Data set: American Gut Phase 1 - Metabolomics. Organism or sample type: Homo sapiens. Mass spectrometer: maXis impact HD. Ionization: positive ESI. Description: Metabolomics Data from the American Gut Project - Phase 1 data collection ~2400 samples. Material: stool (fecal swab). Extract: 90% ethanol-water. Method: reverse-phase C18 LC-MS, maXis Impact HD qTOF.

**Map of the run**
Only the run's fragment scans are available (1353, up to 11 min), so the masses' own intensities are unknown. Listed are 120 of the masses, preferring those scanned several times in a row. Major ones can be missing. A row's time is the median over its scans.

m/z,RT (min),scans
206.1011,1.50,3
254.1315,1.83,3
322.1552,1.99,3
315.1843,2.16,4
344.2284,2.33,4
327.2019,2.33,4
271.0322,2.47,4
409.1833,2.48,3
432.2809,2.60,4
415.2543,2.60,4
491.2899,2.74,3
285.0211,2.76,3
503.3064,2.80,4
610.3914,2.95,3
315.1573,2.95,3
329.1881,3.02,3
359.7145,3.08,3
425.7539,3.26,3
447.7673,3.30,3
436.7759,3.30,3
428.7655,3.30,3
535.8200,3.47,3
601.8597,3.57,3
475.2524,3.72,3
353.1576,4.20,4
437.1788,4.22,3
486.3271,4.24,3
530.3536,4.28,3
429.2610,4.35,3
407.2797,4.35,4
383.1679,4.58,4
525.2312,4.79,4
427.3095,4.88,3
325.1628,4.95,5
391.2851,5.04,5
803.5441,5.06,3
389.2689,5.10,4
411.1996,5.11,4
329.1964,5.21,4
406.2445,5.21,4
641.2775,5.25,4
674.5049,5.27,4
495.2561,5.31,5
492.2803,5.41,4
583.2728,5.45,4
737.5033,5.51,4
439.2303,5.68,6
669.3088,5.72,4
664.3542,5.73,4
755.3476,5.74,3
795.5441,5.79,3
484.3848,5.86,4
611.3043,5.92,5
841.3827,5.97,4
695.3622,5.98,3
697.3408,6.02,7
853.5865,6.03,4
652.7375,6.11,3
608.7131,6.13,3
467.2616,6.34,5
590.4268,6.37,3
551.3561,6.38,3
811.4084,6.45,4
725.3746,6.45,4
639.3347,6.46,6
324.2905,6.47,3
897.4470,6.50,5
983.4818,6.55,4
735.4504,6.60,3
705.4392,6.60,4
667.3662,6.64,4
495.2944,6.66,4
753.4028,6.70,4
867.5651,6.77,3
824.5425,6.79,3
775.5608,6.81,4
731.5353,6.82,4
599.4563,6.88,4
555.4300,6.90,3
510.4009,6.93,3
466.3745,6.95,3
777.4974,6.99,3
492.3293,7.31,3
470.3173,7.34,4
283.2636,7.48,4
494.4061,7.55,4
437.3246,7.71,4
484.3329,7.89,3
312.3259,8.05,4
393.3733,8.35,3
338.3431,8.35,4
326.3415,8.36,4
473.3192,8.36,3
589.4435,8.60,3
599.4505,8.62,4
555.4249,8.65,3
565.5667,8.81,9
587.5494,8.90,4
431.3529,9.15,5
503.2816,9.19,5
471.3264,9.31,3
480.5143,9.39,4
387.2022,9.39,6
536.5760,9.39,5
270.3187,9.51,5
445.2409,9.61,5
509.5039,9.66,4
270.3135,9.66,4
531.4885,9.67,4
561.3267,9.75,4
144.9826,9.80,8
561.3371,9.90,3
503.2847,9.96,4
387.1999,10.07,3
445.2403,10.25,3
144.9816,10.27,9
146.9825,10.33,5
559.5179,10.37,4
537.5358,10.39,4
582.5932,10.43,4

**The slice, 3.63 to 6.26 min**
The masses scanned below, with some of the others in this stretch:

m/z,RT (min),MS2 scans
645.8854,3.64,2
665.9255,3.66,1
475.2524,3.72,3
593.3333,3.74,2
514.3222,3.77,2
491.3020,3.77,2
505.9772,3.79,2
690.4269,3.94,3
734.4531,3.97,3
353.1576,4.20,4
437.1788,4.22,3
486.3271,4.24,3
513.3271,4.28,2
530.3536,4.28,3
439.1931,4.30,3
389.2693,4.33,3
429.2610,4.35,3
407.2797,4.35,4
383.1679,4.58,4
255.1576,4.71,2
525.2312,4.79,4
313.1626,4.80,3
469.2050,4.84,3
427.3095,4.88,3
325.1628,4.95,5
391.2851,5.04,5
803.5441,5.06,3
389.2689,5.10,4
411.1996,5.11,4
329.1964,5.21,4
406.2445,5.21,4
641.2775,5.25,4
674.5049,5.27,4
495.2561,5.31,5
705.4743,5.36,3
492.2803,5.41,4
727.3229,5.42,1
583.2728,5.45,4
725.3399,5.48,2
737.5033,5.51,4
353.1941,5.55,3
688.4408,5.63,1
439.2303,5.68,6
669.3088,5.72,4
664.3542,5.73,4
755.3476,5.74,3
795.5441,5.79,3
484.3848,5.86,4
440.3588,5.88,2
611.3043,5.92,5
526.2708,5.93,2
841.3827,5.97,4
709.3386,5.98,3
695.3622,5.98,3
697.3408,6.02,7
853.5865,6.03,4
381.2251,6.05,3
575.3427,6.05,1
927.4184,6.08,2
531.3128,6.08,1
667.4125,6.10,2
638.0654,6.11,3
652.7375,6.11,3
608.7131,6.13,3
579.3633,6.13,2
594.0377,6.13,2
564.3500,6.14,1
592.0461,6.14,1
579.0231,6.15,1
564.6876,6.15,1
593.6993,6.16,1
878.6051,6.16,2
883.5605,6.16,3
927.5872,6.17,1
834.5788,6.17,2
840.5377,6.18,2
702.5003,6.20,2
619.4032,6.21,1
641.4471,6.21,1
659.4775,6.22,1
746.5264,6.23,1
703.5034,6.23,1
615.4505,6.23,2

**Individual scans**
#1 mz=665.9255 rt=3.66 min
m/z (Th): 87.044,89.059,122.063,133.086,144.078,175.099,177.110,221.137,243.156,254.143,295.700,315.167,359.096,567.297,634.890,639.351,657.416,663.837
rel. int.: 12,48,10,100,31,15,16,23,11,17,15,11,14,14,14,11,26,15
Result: Fragments with one fitting formula: 133.086 C6H13O3+, 89.059 C4H9O2+, 87.044 C4H7O2+. Commonly read as 133.086 (polyethylene glycol unit), 89.059 (polyethylene glycol unit), though other structures fit. Formula: undetermined. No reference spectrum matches.

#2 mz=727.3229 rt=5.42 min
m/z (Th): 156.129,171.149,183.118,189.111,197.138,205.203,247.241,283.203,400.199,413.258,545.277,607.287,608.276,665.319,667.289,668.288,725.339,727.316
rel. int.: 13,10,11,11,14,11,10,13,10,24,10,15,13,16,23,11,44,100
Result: Formula: undetermined. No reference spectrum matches.

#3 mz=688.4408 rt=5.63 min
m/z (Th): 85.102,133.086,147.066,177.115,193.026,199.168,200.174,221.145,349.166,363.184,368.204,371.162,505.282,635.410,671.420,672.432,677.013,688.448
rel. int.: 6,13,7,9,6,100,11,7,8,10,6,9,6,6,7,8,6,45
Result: Fragments with one fitting formula: 133.086 C6H13O3+, 85.102 C6H13+. Formula: undetermined. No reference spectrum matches.

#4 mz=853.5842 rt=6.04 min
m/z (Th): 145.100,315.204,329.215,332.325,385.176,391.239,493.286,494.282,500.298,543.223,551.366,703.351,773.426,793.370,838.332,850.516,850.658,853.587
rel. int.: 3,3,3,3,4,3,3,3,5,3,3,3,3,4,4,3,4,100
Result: Best ion formula, uncertain: C42H86NaO15+. Another ion of the same compound would help confirm this.

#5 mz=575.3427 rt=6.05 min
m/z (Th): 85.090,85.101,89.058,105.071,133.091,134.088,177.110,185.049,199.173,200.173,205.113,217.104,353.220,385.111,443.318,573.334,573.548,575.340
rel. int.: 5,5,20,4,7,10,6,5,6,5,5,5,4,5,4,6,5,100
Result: Fragments with one fitting formula: 85.101 C6H13+. Formula: undetermined. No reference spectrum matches.

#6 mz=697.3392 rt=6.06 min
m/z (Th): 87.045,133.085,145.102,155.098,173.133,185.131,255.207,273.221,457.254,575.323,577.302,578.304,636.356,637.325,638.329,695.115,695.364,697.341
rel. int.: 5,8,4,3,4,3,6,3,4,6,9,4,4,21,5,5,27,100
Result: Best ion formula, uncertain: C33H54NaO14+. A better scan would help confirm this.

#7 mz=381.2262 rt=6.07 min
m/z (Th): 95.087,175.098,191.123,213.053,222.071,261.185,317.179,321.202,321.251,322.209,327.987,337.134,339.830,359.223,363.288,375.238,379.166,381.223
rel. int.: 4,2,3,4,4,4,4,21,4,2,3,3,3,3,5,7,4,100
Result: Best ion formula, uncertain: C19H34NaO6+. A better scan would help confirm this.

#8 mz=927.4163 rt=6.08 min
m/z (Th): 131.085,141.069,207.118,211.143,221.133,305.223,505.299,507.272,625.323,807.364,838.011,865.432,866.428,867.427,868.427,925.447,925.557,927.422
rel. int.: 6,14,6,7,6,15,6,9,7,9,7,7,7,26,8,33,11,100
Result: Best ion formula, uncertain: C43H68NaO20+. A better scan would help confirm this.

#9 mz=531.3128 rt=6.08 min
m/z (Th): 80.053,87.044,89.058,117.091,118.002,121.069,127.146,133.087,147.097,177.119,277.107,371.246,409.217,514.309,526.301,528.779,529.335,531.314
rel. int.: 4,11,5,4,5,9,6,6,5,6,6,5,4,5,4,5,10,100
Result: Best ion formula, uncertain: C27H47O10+. A better scan would help confirm this.

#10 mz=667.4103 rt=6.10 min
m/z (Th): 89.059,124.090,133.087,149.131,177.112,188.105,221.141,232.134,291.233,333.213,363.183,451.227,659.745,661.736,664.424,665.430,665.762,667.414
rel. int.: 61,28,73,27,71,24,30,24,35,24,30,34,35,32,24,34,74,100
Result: Fragments with one fitting formula: 89.059 C4H9O2+. Commonly read as 89.059 (polyethylene glycol unit), though other structures fit. Formula: undetermined. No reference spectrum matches.

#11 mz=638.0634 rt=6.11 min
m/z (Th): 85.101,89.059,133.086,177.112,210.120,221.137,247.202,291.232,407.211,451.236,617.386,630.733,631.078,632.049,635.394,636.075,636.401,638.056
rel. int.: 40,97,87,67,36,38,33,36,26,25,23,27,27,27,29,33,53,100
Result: Fragments with one fitting formula: 89.059 C4H9O2+, 85.101 C6H13+. Commonly read as 89.059 (polyethylene glycol unit), though other structures fit. Formula: undetermined. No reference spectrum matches.

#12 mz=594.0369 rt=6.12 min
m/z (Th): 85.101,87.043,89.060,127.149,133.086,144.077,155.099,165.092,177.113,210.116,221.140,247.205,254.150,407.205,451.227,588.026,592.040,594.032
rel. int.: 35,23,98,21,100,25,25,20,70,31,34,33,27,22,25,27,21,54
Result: Fragments with one fitting formula: 127.149 C9H19+, 89.060 C4H9O2+, 87.043 C4H7O2+, 85.101 C6H13+. Commonly read as 89.060 (polyethylene glycol unit), though other structures fit. Formula: undetermined. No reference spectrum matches.

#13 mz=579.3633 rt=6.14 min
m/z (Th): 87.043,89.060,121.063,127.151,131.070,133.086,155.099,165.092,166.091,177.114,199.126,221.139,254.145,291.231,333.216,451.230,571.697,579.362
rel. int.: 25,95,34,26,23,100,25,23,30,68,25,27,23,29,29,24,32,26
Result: Fragments with one fitting formula: 165.092 C10H13O2+, 89.060 C4H9O2+. Commonly read as 89.060 (polyethylene glycol unit), though other structures fit. Formula: undetermined. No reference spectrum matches.

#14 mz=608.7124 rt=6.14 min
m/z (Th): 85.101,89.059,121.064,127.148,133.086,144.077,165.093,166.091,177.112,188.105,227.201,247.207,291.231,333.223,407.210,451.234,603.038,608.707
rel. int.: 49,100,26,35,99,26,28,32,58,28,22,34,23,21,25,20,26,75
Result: Fragments with one fitting formula: 133.086 C6H13O3+, 127.148 C9H19+, 89.059 C4H9O2+, 85.101 C6H13+. Commonly read as 133.086 (polyethylene glycol unit), 89.059 (polyethylene glycol unit), though other structures fit. Formula: undetermined. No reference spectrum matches.

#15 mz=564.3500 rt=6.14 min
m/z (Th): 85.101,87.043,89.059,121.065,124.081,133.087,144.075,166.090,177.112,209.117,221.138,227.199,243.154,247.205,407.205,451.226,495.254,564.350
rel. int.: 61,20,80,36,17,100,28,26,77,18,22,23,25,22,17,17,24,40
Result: Fragments with one fitting formula: 144.075 C5H10N3O2+, 133.087 C6H13O3+, 121.065 C8H9O+, 89.059 C4H9O2+, 87.043 C4H7O2+, 85.101 C6H13+. Commonly read as 133.087 (polyethylene glycol unit), 89.059 (polyethylene glycol unit), though other structures fit. Formula: undetermined. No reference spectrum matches.

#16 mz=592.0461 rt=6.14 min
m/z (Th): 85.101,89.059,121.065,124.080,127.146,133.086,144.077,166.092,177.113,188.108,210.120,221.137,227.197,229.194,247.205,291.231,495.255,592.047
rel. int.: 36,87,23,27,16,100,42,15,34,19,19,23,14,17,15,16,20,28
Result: Fragments with one fitting formula: 121.065 C8H9O+, 89.059 C4H9O2+, 85.101 C6H13+. Commonly read as 89.059 (polyethylene glycol unit), though other structures fit. Formula: undetermined. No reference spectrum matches.

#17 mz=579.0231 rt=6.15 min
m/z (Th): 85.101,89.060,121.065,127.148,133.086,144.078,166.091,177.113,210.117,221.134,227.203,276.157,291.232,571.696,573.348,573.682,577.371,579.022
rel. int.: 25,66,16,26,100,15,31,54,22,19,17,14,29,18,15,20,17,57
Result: Fragments with one fitting formula: 133.086 C6H13O3+, 127.148 C9H19+, 121.065 C8H9O+, 89.060 C4H9O2+, 85.101 C6H13+. Commonly read as 133.086 (polyethylene glycol unit), 89.060 (polyethylene glycol unit), though other structures fit. Formula: undetermined. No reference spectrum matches.

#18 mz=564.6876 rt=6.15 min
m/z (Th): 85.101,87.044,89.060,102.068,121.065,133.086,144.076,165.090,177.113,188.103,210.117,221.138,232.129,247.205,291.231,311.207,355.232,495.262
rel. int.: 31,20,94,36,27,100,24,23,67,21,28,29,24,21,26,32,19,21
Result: Fragments with one fitting formula: 133.086 C6H13O3+, 121.065 C8H9O+, 89.060 C4H9O2+, 87.044 C4H7O2+, 85.101 C6H13+. Commonly read as 133.086 (polyethylene glycol unit), 89.060 (polyethylene glycol unit), though other structures fit. Formula: undetermined. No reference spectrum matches.

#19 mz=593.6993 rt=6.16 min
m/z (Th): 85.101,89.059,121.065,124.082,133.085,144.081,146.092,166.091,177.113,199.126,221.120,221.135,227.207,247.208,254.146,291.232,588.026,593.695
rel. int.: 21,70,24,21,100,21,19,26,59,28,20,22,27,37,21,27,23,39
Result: Fragments with one fitting formula: 144.081 C10H10N+, 121.065 C8H9O+, 89.059 C4H9O2+, 85.101 C6H13+. Commonly read as 89.059 (polyethylene glycol unit), though other structures fit. Formula: undetermined. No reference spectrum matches.

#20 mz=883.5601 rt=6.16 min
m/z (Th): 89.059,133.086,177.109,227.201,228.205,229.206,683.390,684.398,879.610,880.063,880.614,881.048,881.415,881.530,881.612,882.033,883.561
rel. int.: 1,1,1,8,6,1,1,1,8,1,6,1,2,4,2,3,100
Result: Best ion formula, uncertain: C42H84NaO17+.

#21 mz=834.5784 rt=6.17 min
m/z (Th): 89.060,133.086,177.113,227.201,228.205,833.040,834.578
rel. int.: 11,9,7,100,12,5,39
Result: Likely CCCCCCCCCCCC(=O)OCCOCCOCCOCCOCCOCCOCCOCCOCCOCCOCCOCCOCCOCCO or a close isomer (C40H80O16, [M+NH4]+). (p = 0.76). Class: Fatty Acyls.
Peaks: 834.578 precursor; 227.201 C14H27O2+; 177.113 C8H17O4+; 133.086 C6H13O3+; 89.060 C4H9O2+

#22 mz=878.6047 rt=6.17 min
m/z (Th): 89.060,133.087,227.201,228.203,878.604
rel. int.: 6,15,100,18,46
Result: Likely CCCCCCCCCCCC(=O)OCCOCCOCCOCCOCCOCCOCCOCCOCCOCCOCCOCCOCCOCCOCCO or a close isomer (C42H84O17, [M+NH4]+). (p = 0.76). Class: Fatty Acyls.
Peaks: 878.604 precursor; 227.201 C14H27O2+; 133.087 C6H13O3+; 89.060 C4H9O2+

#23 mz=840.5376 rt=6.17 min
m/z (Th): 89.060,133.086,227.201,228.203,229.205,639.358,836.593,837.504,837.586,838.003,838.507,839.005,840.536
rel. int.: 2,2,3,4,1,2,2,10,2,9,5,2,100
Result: Fragments with one fitting formula: 133.086 C6H13O3+, 89.060 C4H9O2+. Commonly read as 133.086 (polyethylene glycol unit), 89.060 (polyethylene glycol unit), though other structures fit. Formula: undetermined. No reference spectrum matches.

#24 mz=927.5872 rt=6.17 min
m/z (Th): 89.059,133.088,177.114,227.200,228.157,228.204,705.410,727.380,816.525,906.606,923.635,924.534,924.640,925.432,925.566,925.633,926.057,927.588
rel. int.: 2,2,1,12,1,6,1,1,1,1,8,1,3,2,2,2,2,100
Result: Best ion formula, uncertain: C44H88NaO18+. A better scan would help confirm this.

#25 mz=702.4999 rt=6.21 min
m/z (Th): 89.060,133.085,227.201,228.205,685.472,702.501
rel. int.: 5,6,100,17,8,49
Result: Likely CCCCCCCCCCCC(=O)OCCOCCOCCOCCOCCOCCOCCOCCOCCOCCOCCO or a close isomer (C34H68O13, [M+NH4]+). (p = 0.76). Class: Fatty Acyls.
Peaks: 702.501 precursor; 685.472 C34H69O13+ (NH3 lost); 227.201 C14H27O2+; 133.085 C6H13O3+; 89.060 C4H9O2+

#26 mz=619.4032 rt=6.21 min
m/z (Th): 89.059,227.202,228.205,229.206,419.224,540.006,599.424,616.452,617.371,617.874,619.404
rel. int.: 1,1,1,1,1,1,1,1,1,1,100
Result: [M+Na]+ of C30H60O11; a weak lead is CCCCCCCCCCCC(=O)OCCOCCOCCOCCOCCOCCOCCOCCOCCO or something close to it.

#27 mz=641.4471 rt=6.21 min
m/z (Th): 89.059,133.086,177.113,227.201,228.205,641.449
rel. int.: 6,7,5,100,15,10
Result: Likely CCCCCCCCCCCC(=O)OCCOCCOCCOCCOCCOCCOCCOCCOCCOCCO or a close isomer (C32H64O12, [M+H]+). (p = 0.78). Class: Fatty Acyls.
Peaks: 641.449 precursor; 227.201 C14H27O2+; 133.086 C6H13O3+; 89.059 C4H9O2+

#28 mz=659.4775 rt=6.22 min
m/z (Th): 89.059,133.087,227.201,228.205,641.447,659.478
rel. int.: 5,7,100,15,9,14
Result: Fragments with one fitting formula: 133.087 C6H13O3+, 89.059 C4H9O2+. Formula: undetermined. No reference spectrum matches.

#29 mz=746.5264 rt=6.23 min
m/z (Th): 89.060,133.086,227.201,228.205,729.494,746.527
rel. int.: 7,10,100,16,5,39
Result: Likely CCCCCCCCCCCC(=O)OCCOCCOCCOCCOCCOCCOCCOCCOCCOCCOCCOCCO or a close isomer (C36H72O14, [M+NH4]+). (p = 0.72). Class: Fatty Acyls.
Peaks: 746.527 precursor; 729.494 C36H73O14+ (NH3 lost); 227.201 C14H27O2+; 133.086 C6H13O3+; 89.060 C4H9O2+

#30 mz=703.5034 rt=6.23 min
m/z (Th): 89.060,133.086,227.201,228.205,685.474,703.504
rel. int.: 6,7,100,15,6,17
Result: Ion C34H72NO13+, likely [M+NH4]+ of C34H68O13; structure open. The selected precursor is its M+1 isotope peak. (p = 0.74)

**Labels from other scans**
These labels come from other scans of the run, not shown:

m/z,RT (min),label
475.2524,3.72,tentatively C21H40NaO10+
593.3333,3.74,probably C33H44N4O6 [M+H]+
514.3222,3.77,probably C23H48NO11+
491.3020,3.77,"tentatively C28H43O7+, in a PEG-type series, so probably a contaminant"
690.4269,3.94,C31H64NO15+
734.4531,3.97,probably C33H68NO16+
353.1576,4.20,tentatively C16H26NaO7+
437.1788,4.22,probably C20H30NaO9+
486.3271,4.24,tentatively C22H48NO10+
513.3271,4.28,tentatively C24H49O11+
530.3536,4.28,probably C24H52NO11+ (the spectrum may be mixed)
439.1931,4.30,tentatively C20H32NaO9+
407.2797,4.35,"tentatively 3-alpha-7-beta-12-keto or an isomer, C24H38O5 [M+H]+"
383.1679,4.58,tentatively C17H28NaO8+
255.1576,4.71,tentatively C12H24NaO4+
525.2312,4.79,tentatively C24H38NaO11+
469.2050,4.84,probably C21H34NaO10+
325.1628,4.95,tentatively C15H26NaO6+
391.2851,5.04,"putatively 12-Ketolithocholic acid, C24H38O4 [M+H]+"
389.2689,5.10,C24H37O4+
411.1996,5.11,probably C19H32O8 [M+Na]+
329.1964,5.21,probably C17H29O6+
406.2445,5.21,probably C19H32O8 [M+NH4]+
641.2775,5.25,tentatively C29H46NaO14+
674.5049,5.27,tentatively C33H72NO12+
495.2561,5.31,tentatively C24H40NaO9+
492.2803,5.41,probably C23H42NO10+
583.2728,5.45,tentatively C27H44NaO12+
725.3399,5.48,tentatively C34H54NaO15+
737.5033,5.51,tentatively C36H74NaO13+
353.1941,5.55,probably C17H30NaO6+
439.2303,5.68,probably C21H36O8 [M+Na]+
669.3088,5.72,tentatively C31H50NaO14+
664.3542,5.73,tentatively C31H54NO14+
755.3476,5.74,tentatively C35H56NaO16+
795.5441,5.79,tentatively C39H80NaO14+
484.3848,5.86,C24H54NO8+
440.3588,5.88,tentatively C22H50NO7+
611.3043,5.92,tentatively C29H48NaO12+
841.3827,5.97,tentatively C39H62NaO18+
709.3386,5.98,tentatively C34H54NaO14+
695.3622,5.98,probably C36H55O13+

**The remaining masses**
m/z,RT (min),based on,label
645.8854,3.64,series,"probably an ethoxylated polymer, in a series 44.026 Da apart in neutral mass"
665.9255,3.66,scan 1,unknown
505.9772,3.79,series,"probably an ethoxylated polymer, in a series 44.026 Da apart in neutral mass"
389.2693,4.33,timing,probably [M+H-H2O]+ of the molecule that gives 407.2797 (tentatively 3-alpha-7-beta-12-keto or an isomer)
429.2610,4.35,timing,probably [M+Na]+ of the molecule that gives 407.2797 (tentatively 3-alpha-7-beta-12-keto or an isomer)
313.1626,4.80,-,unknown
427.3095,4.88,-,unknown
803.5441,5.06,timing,probably [2M+Na]+ of the molecule that gives 391.2851 (putatively 12-Ketolithocholic acid)
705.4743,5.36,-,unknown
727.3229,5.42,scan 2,unknown
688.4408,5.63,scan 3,unknown
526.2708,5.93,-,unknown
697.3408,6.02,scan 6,tentatively C33H54NaO14+
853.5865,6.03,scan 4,tentatively C42H86NaO15+
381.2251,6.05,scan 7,tentatively C19H34NaO6+
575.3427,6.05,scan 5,unknown
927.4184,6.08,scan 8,tentatively C43H68NaO20+
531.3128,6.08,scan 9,tentatively C27H47O10+
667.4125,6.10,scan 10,unknown
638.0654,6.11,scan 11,unknown
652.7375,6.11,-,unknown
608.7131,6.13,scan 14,unknown
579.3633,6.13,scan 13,unknown
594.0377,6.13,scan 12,unknown
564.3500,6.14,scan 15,unknown
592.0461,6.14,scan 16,unknown
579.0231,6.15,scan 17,unknown
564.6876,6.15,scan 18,unknown
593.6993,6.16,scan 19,unknown
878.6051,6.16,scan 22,"likely CCCCCCCCCCCC(=O)OCCOCCOCCOCCOCCOCCOCCOCCOCCOCCOCCOCCOCCOCCOCCO or an isomer, C42H84O17 [M+NH4]+, usually a lab contaminant"
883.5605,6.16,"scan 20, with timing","probably [M+Na]+ of the molecule that gives 878.6051 (C42H84O17), usually a lab contaminant"
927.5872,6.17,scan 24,tentatively C44H88NaO18+
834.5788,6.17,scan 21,"likely CCCCCCCCCCCC(=O)OCCOCCOCCOCCOCCOCCOCCOCCOCCOCCOCCOCCOCCOCCO or an isomer, C40H80O16 [M+NH4]+, usually a lab contaminant"
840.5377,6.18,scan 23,unknown
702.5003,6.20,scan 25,"likely CCCCCCCCCCCC(=O)OCCOCCOCCOCCOCCOCCOCCOCCOCCOCCOCCO or an isomer, C34H68O13 [M+NH4]+, usually a lab contaminant"
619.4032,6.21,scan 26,"tentatively CCCCCCCCCCCC(=O)OCCOCCOCCOCCOCCOCCOCCOCCOCCO or an isomer, C30H60O11 [M+Na]+, usually a lab contaminant"
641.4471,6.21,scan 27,"likely CCCCCCCCCCCC(=O)OCCOCCOCCOCCOCCOCCOCCOCCOCCOCCO or an isomer, C32H64O12 [M+H]+, usually a lab contaminant"
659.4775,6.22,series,"probably an ethoxylated polymer, in a series 44.026 Da apart in neutral mass"
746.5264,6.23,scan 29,"likely CCCCCCCCCCCC(=O)OCCOCCOCCOCCOCCOCCOCCOCCOCCOCCOCCOCCO or an isomer, C36H72O14 [M+NH4]+, usually a lab contaminant"
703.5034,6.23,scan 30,"perhaps an isotope peak of C34H72NO13+, in a PEG-type series, so probably a contaminant"
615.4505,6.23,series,"probably an ethoxylated polymer, in a series 44.026 Da apart in neutral mass"

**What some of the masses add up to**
- At 4.35 min, 3 masses probably come from one molecule, tentatively 3-alpha-7-beta-12-keto or an isomer (C24H38O5): 407.2797 [M+H]+, 429.2610 [M+Na]+ and 389.2693 [M+H-H2O]+.
- At 5.04 min, 2 masses probably come from one molecule, putatively 12-Ketolithocholic acid (C24H38O4): 391.2851 [M+H]+ and 803.5441 [2M+Na]+.
- At 6.16 min, 2 masses probably come from one molecule, likely CCCCCCCCCCCC(=O)OCCOCCOCCOCCOCCOCCOCCOCCOCCOCCOCCOCCOCCOCCOCCO or an isomer (C42H84O17), usually a lab contaminant: 878.6051 [M+NH4]+ and 883.5605 [M+Na]+.